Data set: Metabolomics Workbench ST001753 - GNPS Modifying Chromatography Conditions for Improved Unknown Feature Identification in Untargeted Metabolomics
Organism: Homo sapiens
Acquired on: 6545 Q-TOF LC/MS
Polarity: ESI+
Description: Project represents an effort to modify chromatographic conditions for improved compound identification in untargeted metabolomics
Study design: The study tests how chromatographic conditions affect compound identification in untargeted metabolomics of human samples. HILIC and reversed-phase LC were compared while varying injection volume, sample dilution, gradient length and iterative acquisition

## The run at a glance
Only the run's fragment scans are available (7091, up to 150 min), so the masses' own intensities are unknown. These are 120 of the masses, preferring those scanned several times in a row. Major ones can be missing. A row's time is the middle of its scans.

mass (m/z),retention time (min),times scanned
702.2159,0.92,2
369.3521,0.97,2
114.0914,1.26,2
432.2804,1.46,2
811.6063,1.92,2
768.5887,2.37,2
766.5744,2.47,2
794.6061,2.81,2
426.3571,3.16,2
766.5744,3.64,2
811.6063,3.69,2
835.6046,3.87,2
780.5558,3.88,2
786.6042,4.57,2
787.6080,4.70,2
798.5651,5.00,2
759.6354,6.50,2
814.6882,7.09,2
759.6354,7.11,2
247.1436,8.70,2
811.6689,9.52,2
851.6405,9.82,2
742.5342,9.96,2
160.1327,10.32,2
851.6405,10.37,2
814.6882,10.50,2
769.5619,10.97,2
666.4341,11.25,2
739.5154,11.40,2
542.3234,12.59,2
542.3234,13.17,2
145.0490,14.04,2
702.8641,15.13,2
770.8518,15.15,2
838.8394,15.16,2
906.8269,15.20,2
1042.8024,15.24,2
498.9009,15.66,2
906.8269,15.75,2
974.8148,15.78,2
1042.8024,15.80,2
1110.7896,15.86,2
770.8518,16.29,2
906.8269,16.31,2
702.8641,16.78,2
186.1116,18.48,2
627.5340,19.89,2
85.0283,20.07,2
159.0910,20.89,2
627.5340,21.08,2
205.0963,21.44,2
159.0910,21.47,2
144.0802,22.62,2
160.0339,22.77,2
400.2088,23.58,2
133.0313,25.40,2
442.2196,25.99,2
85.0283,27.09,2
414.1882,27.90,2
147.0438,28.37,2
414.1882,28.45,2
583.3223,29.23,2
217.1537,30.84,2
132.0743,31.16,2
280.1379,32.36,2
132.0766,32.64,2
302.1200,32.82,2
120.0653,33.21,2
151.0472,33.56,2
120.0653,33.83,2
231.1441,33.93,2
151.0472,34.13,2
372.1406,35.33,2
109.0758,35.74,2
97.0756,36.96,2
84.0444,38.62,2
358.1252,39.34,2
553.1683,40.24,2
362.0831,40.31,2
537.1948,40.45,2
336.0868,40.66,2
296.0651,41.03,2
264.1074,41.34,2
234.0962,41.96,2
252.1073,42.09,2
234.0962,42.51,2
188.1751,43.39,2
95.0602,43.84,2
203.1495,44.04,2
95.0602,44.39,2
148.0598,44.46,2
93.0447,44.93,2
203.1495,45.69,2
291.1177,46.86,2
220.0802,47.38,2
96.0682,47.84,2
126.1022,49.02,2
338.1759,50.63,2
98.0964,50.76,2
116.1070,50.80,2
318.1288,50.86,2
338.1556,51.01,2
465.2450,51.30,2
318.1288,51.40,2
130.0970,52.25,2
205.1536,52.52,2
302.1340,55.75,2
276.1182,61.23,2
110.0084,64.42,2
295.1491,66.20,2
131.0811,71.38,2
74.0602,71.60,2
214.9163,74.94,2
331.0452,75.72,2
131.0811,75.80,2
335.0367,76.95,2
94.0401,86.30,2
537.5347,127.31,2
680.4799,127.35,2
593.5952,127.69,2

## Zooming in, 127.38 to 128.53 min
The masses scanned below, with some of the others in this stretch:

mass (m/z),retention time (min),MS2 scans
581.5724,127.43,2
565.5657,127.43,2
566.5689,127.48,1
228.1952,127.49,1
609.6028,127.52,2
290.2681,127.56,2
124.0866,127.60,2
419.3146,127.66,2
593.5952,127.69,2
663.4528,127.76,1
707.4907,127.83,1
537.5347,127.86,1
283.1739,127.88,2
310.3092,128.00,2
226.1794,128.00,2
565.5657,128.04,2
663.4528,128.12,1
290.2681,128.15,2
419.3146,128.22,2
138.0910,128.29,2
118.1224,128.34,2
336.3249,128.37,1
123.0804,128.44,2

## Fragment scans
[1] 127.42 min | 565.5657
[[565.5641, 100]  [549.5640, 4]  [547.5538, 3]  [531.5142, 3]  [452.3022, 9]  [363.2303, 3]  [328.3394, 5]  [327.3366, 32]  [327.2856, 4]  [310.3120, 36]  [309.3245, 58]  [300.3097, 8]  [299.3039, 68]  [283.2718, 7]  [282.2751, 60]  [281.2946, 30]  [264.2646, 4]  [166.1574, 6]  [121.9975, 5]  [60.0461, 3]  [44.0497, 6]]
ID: Ion C36H73N2O2+, likely [M+H]+ of C36H72N2O2; structure open.
Peak formulas, by exact mass: m/z 565.5641 precursor; m/z 547.5538 C36H71N2O+ loss of H2O; m/z 327.3366 C20H43N2O+; m/z 310.3120 C20H40NO+; m/z 309.3245 C20H41N2+; m/z 299.3039 C18H39N2O+; m/z 281.2946 C18H37N2+; m/z 44.0497 C2H6N+
Structure candidates for C36H72N2O2 [M+H]+, most likely first: N-[2-(hexadecanoylamino)ethyl]octadecanamide, CCCCCCCCCCCCCCCCCC(=O)NCCNC(=O)CCCCCCCCCCCCCCC, p=54%; none of these, p=46%

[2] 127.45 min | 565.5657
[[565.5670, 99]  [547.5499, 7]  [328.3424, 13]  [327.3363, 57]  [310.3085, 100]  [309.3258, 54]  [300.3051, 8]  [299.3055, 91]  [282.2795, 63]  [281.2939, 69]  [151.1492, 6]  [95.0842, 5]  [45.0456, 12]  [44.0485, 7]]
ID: Ion C36H73N2O2+, likely [M+H]+ of C36H72N2O2; structure open.
Peak formulas, by exact mass: m/z 565.5670 precursor; m/z 327.3363 C20H43N2O+; m/z 310.3085 C20H40NO+; m/z 309.3258 C20H41N2+; m/z 299.3055 C18H39N2O+; m/z 282.2795 C18H36NO+; m/z 281.2939 C18H37N2+; m/z 151.1492 C11H19+; m/z 95.0842 C7H11+; m/z 44.0485 C2H6N+
Structure candidates for C36H72N2O2 [M+H]+, most likely first: N-[2-(hexadecanoylamino)ethyl]octadecanamide, CCCCCCCCCCCCCCCCCC(=O)NCCNC(=O)CCCCCCCCCCCCCCC, p=55%; none of these, p=45%

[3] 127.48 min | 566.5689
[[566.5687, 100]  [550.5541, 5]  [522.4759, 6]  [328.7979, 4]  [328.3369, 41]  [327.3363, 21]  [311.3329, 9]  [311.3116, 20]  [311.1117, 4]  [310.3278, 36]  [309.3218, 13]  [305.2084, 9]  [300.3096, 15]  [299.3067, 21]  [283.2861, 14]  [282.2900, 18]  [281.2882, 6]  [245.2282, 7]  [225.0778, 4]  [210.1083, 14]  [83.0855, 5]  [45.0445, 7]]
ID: Composition C36H73N2O2+; not identified further. The selected precursor is its M+1 isotope peak.

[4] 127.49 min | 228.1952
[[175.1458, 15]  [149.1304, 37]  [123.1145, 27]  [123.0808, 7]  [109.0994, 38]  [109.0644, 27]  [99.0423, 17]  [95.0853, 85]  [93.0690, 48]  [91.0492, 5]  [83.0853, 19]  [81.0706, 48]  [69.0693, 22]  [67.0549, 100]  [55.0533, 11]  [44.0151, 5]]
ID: Composition C13H26NO2+; not identified further.
Peak formulas, by exact mass: m/z 123.0808 C8H11O+; m/z 109.0644 C7H9O+; m/z 95.0853 C7H11+; m/z 93.0690 C7H9+; m/z 83.0853 C6H11+; m/z 81.0706 C6H9+; m/z 69.0693 C5H9+; m/z 67.0549 C5H7+; m/z 55.0533 C4H7+

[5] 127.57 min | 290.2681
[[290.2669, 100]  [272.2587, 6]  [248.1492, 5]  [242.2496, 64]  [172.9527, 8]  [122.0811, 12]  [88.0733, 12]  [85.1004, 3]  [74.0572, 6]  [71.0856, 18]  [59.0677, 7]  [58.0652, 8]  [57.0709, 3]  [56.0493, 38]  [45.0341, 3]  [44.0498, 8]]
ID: Composition C16H36NO3+; not identified further. Class: Organonitrogen compounds.
Peak formulas, by exact mass: m/z 290.2669 precursor; m/z 272.2587 C16H34NO2+ loss of H2O; m/z 242.2496 C15H32NO+ loss of CH4O2; m/z 122.0811 C4H12NO3+; m/z 85.1004 C6H13+; m/z 71.0856 C5H11+; m/z 58.0652 C3H8N+; m/z 57.0709 C4H9+; m/z 56.0493 C3H6N+; m/z 45.0341 C2H5O+; m/z 44.0498 C2H6N+
Structure candidates for C16H35NO3 [M+H]+, most likely first: N,N-bis(2-hydroxyethyl)dodecan-1-amine oxide, CCCCCCCCCCCC[N+]([O-])(CCO)CCO, p=52%; none of these, p=48%

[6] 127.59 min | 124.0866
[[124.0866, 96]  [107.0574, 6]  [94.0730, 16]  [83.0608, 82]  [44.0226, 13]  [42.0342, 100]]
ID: Composition C6H10N3+; not identified further. Class: Organonitrogen compounds.
Peak formulas, by exact mass: m/z 124.0866 precursor; m/z 83.0608 C4H7N2+ loss of C2H3N; m/z 42.0342 C2H4N+ loss of C4H6N2

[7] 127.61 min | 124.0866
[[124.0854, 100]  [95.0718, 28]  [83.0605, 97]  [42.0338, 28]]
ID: Composition C6H10N3+; not identified further. Class: Organonitrogen compounds.
Peak formulas, by exact mass: m/z 124.0854 precursor; m/z 83.0605 C4H7N2+ loss of C2H3N; m/z 42.0338 C2H4N+ loss of C4H6N2

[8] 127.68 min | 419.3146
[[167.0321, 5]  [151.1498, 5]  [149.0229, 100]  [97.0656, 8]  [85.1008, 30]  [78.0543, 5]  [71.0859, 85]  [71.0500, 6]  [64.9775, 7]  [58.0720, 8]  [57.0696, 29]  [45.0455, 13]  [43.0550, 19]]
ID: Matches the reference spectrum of Bis(3,5,5-trimethylhexyl) phthalate. Formula C26H42O4, ion [M+H]+, structure CC(CCOC(=O)c1ccccc1C(=O)OCCC(C)CC(C)(C)C)CC(C)(C)C. No standard was run, so an isomer is possible.
Peak formulas, by exact mass: m/z 149.0229 C8H5O3+; m/z 85.1008 C6H13+; m/z 71.0859 C5H11+; m/z 57.0696 C4H9+; m/z 43.0550 C3H7+

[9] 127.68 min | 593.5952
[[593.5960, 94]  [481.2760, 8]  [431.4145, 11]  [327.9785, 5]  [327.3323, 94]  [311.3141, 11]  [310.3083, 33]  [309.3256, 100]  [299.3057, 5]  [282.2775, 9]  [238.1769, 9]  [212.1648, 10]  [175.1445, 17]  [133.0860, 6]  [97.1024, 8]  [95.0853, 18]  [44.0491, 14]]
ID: Ion formula probably C38H77N2O2+. This spectrum alone may not be enough to confirm it.
Peak formulas, by exact mass: m/z 593.5960 precursor; m/z 310.3083 C20H40NO+; m/z 309.3256 C20H41N2+; m/z 299.3057 C18H39N2O+; m/z 282.2775 C18H36NO+; m/z 212.1648 C12H22NO2+; m/z 175.1445 C8H19N2O2+; m/z 95.0853 C7H11+; m/z 44.0491 C2H6N+
Structure candidates for C38H76N2O2 [M+H]+, most likely first: CCCCCCCCCCCCCCCCCC(=O)NCCNC(=O)CCCCCCCCCCCCCCCCC, p=39%; none of these, p=61%

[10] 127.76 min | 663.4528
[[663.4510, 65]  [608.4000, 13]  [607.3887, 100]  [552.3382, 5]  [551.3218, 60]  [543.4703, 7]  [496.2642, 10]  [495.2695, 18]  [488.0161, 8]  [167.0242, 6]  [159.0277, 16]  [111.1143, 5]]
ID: Tentatively Tris(2,4-di-tert-butylphenyl)phosphate, CC(C)(C)c1ccc(OP(=O)(Oc2ccc(C(C)(C)C)cc2C(C)(C)C)Oc2ccc(C(C)(C)C)cc2C(C)(C)C)c(C(C)(C)C)c1 or a related isomer (C42H63O4P, [M+H]+). A better scan would help confirm this.
Peak formulas, by exact mass: m/z 663.4510 precursor; m/z 608.4000 C38H57O4P+•; m/z 607.3887 C38H56O4P+ loss of C4H8
Structure candidates for C42H63O4P [M+H]+, most likely first: Tris(2,4-di-tert-butylphenyl)phosphate, CC(C)(C)c1ccc(OP(=O)(Oc2ccc(C(C)(C)C)cc2C(C)(C)C)Oc2ccc(C(C)(C)C)cc2C(C)(C)C)c(C(C)(C)C)c1, p=19%; none of these, p=81%

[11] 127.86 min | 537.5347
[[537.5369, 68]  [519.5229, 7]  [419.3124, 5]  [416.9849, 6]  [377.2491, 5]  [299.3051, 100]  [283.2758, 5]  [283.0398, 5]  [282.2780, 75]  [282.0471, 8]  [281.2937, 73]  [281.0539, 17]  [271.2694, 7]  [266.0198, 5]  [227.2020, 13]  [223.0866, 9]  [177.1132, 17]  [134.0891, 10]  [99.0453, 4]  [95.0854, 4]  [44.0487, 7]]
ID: Ion C34H69N2O2+, likely [M+H]+ of C34H68N2O2; structure open. Class: Fatty Acyls.
Peak formulas, by exact mass: m/z 537.5369 precursor; m/z 519.5229 C34H67N2O+ loss of H2O; m/z 299.3051 C18H39N2O+; m/z 283.2758 C17H35N2O+; m/z 282.2780 C18H36NO+; m/z 281.2937 C18H37N2+; m/z 227.2020 C14H27O2+; m/z 95.0854 C7H11+; m/z 44.0487 C2H6N+
Structure candidates for C34H68N2O2 [M+H]+, most likely first: N-[2-(hexadecanoylamino)ethyl]hexadecanamide, CCCCCCCCCCCCCCCC(=O)NCCNC(=O)CCCCCCCCCCCCCCC, p=46%; 2-hexyl-N-[2-(2-hexyldecanoylamino)ethyl]decanamide, CCCCCCCCC(CCCCCC)C(=O)NCCNC(=O)C(CCCCCC)CCCCCCCC, p=3%; none of these, p=51%

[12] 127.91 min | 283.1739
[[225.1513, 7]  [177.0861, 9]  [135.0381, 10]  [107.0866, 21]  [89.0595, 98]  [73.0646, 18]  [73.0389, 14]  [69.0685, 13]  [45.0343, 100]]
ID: Tentatively Hexaethylene glycol, OCCOCCOCCOCCOCCOCCO or a related isomer (C12H26O7, [M+H]+). Class: Organooxygen compounds.
Peak formulas, by exact mass: m/z 107.0866 C8H11+; m/z 89.0595 C4H9O2+; m/z 73.0646 C4H9O+; m/z 45.0343 C2H5O+
Structure candidates for C12H26O7 [M+H]+, most likely first: Hexaethylene glycol, OCCOCCOCCOCCOCCOCCO, p=35%; none of these, p=65%

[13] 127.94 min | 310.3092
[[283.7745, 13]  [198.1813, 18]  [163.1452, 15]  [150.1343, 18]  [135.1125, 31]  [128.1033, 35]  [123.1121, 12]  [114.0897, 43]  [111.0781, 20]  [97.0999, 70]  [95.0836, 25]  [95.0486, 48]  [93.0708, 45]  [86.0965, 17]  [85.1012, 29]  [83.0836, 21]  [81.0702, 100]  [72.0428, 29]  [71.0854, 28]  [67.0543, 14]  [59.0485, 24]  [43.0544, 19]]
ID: Tentatively the lipid FA 20:1 amide (C20H39NO, [M+H]+).
Peak formulas, by exact mass: m/z 97.0999 C7H13+; m/z 95.0486 C6H7O+; m/z 93.0708 C7H9+; m/z 86.0965 C5H12N+; m/z 85.1012 C6H13+; m/z 81.0702 C6H9+; m/z 71.0854 C5H11+; m/z 67.0543 C5H7+; m/z 59.0485 C3H7O+; m/z 43.0544 C3H7+

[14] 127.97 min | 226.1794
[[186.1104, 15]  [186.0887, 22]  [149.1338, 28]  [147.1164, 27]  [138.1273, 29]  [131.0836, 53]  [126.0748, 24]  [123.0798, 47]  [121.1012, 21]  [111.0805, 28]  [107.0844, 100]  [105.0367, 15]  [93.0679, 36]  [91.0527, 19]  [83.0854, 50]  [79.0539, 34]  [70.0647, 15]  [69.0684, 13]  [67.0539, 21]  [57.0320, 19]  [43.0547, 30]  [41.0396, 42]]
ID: Ion C13H24NO2+, likely [M+H]+ of C13H23NO2; structure open.
Peak formulas, by exact mass: m/z 147.1164 C11H15+; m/z 138.1273 C9H16N+ loss of C4H8O2; m/z 123.0798 C8H11O+; m/z 121.1012 C9H13+; m/z 111.0805 C7H11O+; m/z 107.0844 C8H11+; m/z 83.0854 C6H11+; m/z 79.0539 C6H7+; m/z 70.0647 C4H8N+; m/z 67.0539 C5H7+; m/z 43.0547 C3H7+; m/z 41.0396 C3H5+

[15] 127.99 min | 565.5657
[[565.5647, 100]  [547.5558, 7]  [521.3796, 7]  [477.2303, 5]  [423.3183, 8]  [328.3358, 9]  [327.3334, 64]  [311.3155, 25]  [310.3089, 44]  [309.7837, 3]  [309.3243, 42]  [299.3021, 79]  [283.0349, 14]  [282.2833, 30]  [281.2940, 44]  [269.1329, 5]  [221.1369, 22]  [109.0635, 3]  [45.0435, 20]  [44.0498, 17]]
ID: Ion formula probably C36H73N2O2+. A better scan would help confirm this.

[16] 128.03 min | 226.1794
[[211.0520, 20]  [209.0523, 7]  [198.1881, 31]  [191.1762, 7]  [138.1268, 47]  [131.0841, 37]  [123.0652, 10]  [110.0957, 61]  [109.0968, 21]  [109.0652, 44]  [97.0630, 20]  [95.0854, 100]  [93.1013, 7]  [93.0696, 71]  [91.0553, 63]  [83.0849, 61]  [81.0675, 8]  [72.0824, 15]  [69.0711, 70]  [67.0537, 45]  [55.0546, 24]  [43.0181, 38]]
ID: Ion C13H24NO2+, likely [M+H]+ of C13H23NO2; structure open.
Peak formulas, by exact mass: m/z 138.1268 C9H16N+ loss of C4H8O2; m/z 110.0957 C7H12N+; m/z 109.0652 C7H9O+; m/z 95.0854 C7H11+; m/z 93.0696 C7H9+; m/z 91.0553 C7H7+; m/z 83.0849 C6H11+; m/z 67.0537 C5H7+; m/z 55.0546 C4H7+; m/z 43.0181 C2H3O+

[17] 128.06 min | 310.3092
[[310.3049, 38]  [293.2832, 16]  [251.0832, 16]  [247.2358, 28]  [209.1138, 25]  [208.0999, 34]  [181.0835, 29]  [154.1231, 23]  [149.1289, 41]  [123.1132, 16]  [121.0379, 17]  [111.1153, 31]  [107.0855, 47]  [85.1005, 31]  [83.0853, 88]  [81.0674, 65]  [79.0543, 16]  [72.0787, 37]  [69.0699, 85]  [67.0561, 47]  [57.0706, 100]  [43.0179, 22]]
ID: Tentatively the lipid FA 20:1 amide (C20H39NO, [M+H]+).

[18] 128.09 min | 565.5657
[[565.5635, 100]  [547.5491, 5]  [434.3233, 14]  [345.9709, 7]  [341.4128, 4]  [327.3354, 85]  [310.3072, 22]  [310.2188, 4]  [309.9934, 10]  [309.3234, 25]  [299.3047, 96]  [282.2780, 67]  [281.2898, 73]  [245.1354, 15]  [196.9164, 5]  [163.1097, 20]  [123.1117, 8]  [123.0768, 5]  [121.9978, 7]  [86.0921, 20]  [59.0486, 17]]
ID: Tentatively N-[2-(hexadecanoylamino)ethyl]octadecanamide, CCCCCCCCCCCCCCCCCC(=O)NCCNC(=O)CCCCCCCCCCCCCCC or a related isomer (C36H72N2O2, [M+H]+). A better scan would help confirm this.
Peak formulas, by exact mass: m/z 565.5635 precursor; m/z 327.3354 C20H43N2O+; m/z 299.3047 C18H39N2O+; m/z 282.2780 C18H36NO+; m/z 59.0486 C3H7O+

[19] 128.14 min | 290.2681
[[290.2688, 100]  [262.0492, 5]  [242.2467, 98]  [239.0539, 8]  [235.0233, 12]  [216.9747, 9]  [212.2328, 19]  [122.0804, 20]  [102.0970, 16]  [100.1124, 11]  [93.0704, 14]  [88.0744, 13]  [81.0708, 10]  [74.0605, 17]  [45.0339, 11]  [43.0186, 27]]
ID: Ion C16H36NO3+, likely [M+H]+ of C16H35NO3; structure open.
Peak formulas, by exact mass: m/z 290.2688 precursor; m/z 242.2467 C15H32NO+ loss of CH4O2; m/z 122.0804 C4H12NO3+; m/z 100.1124 C6H14N+; m/z 93.0704 C7H9+; m/z 88.0744 C4H10NO+; m/z 81.0708 C6H9+; m/z 74.0605 C3H8NO+; m/z 45.0339 C2H5O+; m/z 43.0186 C2H3O+

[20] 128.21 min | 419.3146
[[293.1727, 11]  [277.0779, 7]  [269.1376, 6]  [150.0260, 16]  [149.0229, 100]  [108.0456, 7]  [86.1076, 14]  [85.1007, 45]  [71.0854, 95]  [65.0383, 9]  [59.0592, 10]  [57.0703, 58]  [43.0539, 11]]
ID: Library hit: Diisononyl phthalate; C26H42O4; [M+H]+; CC(C)CCCCCCOC(=O)c1ccccc1C(=O)OCCCCCCC(C)C. The spectrum does not separate it from Bis(3,5,5-trimethylhexyl) phthalate (CC(CCOC(=O)c1ccccc1C(=O)OCCC(C)CC(C)(C)C)CC(C)(C)C). Class: Benzene and substituted derivatives.
Peak formulas, by exact mass: m/z 293.1727 C17H25O4+; m/z 149.0229 C8H5O3+; m/z 85.1007 C6H13+; m/z 71.0854 C5H11+; m/z 57.0703 C4H9+

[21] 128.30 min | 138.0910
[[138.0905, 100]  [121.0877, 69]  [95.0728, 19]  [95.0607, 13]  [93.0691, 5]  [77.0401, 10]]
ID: Ion C8H12NO+, likely [M+H]+ of C8H11NO; structure open.
Peak formulas, by exact mass: m/z 138.0905 precursor; m/z 121.0877 C8H11N+•; m/z 93.0691 C7H9+ loss of CH3NO
Structure candidates, most likely first: 2,4,6-Trimethylpyridine 1-oxide, Cc1cc(C)[n+]([O-])c(C)c1 as [M+H]+, p=25%; 1-hydroxy-2,4,5-trimethylpyridin-1-ium, Cc1cc(C)[n+](O)cc1C as [M]+, p=13%; 1-hydroxy-2,3,6-trimethylpyridin-1-ium, Cc1ccc(C)[n+](O)c1C as [M]+, p=9%; 1-hydroxy-2,3,4-trimethylpyridin-1-ium, Cc1cc[n+](O)c(C)c1C as [M]+, p=7%; 2,3,5-trimethyl-1-oxidopyridin-1-ium, Cc1cc(C)c(C)[n+]([O-])c1 as [M+H]+, p=4%; none of these, p=42%

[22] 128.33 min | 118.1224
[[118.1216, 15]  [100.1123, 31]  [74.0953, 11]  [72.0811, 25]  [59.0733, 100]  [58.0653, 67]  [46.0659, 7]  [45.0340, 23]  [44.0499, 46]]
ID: [M+H]+ of C6H15NO, probably N,N-Diethylethanolamine, CCN(CC)CCO. Class: Organonitrogen compounds.
Peak formulas, by exact mass: m/z 118.1216 precursor; m/z 100.1123 C6H14N+ loss of H2O; m/z 74.0953 C4H12N+ loss of C2H4O; m/z 72.0811 C4H10N+ loss of C2H6O; m/z 58.0653 C3H8N+ loss of C3H8O; m/z 46.0659 C2H8N+ loss of C4H8O; m/z 45.0340 C2H5O+ loss of C4H11N; m/z 44.0499 C2H6N+ loss of C4H10O
Structure candidates for C6H15NO [M+H]+, most likely first: N,N-Diethylethanolamine, CCN(CC)CCO, p=80%; none of these, p=20%

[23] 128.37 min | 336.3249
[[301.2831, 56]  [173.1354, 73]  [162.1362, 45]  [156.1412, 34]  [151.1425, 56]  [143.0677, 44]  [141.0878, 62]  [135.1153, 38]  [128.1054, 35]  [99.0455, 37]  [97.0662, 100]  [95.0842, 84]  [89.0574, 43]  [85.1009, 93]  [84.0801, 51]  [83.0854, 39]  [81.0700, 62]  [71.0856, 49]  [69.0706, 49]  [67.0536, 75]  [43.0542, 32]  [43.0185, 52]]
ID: Ion formula probably C22H42NO+.

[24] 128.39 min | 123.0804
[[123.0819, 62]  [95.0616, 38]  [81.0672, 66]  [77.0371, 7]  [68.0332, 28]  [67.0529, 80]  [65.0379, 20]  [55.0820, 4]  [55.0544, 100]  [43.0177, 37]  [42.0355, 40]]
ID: Fragments with one fitting formula: 55.0544 C4H7+, 43.0177 C2H3O+.

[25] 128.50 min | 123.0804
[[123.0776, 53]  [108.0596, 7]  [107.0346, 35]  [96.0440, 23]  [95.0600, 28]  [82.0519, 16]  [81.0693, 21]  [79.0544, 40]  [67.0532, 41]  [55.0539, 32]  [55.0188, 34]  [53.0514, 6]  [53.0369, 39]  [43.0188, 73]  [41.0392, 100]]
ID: Precursor loses C2H2O to 81.0693, C5H8 to 55.0188. Formula candidates: C8H11O+ 0.73. Top candidate: [M+H]+ of C8H10O. Assuming C8H11O+: fragments: 81.0693 C6H9+, 79.0544 C6H7+, 67.0532 C5H7+, 55.0539 C4H7+, 55.0188 C3H3O+, 43.0188 C2H3O+, 41.0392 C3H5+.

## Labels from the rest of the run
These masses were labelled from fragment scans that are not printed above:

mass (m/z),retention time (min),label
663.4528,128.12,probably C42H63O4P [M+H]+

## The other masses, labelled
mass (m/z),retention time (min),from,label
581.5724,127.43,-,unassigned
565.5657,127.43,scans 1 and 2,probably C36H72N2O2 [M+H]+
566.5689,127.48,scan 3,perhaps an isotope peak of C36H73N2O2+
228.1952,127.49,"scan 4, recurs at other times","C13H26NO2+ (perhaps background, or a peak's tail)"
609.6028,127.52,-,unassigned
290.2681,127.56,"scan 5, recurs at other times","C16H36NO3+ (perhaps background, or a peak's tail)"
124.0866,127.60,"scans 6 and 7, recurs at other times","C6H10N3+ (perhaps background, or a peak's tail)"
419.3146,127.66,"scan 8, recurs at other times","putatively Bis(3,5,5-trimethylhexyl) phthalate or an isomer, C26H42O4 [M+H]+, usually a lab contaminant (perhaps background, or a peak's tail)"
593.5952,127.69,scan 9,tentatively C38H77N2O2+
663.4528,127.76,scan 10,"tentatively Tris(2,4-di-tert-butylphenyl)phosphate or an isomer, C42H63O4P [M+H]+, usually a lab contaminant"
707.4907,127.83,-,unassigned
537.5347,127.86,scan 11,probably C34H68N2O2 [M+H]+
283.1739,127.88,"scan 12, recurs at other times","tentatively Hexaethylene glycol or an isomer, C12H26O7 [M+H]+, usually a lab contaminant (perhaps background, or a peak's tail)"
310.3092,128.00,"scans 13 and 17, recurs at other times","tentatively FA 20:1 amide, C20H39NO [M+H]+ (perhaps background, or a peak's tail)"
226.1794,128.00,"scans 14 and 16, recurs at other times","probably C13H23NO2 [M+H]+ (perhaps background, or a peak's tail)"
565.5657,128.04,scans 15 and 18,"tentatively N-[2-(hexadecanoylamino)ethyl]octadecanamide or an isomer, C36H72N2O2 [M+H]+, usually a lab contaminant"
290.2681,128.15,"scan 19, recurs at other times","probably C16H35NO3 [M+H]+ (perhaps background, or a peak's tail)"
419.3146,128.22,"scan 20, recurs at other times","putatively Diisononyl phthalate or an isomer, C26H42O4 [M+H]+, usually a lab contaminant (perhaps background, or a peak's tail)"
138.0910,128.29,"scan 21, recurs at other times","probably C8H11NO [M+H]+ (perhaps background, or a peak's tail)"
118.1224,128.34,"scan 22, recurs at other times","likely N,N-Diethylethanolamine, C6H15NO [M+H]+, usually a lab contaminant (perhaps background, or a peak's tail)"
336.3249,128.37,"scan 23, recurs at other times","tentatively C22H42NO+ (perhaps background, or a peak's tail)"
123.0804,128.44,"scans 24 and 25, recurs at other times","unassigned (perhaps background, or a peak's tail)"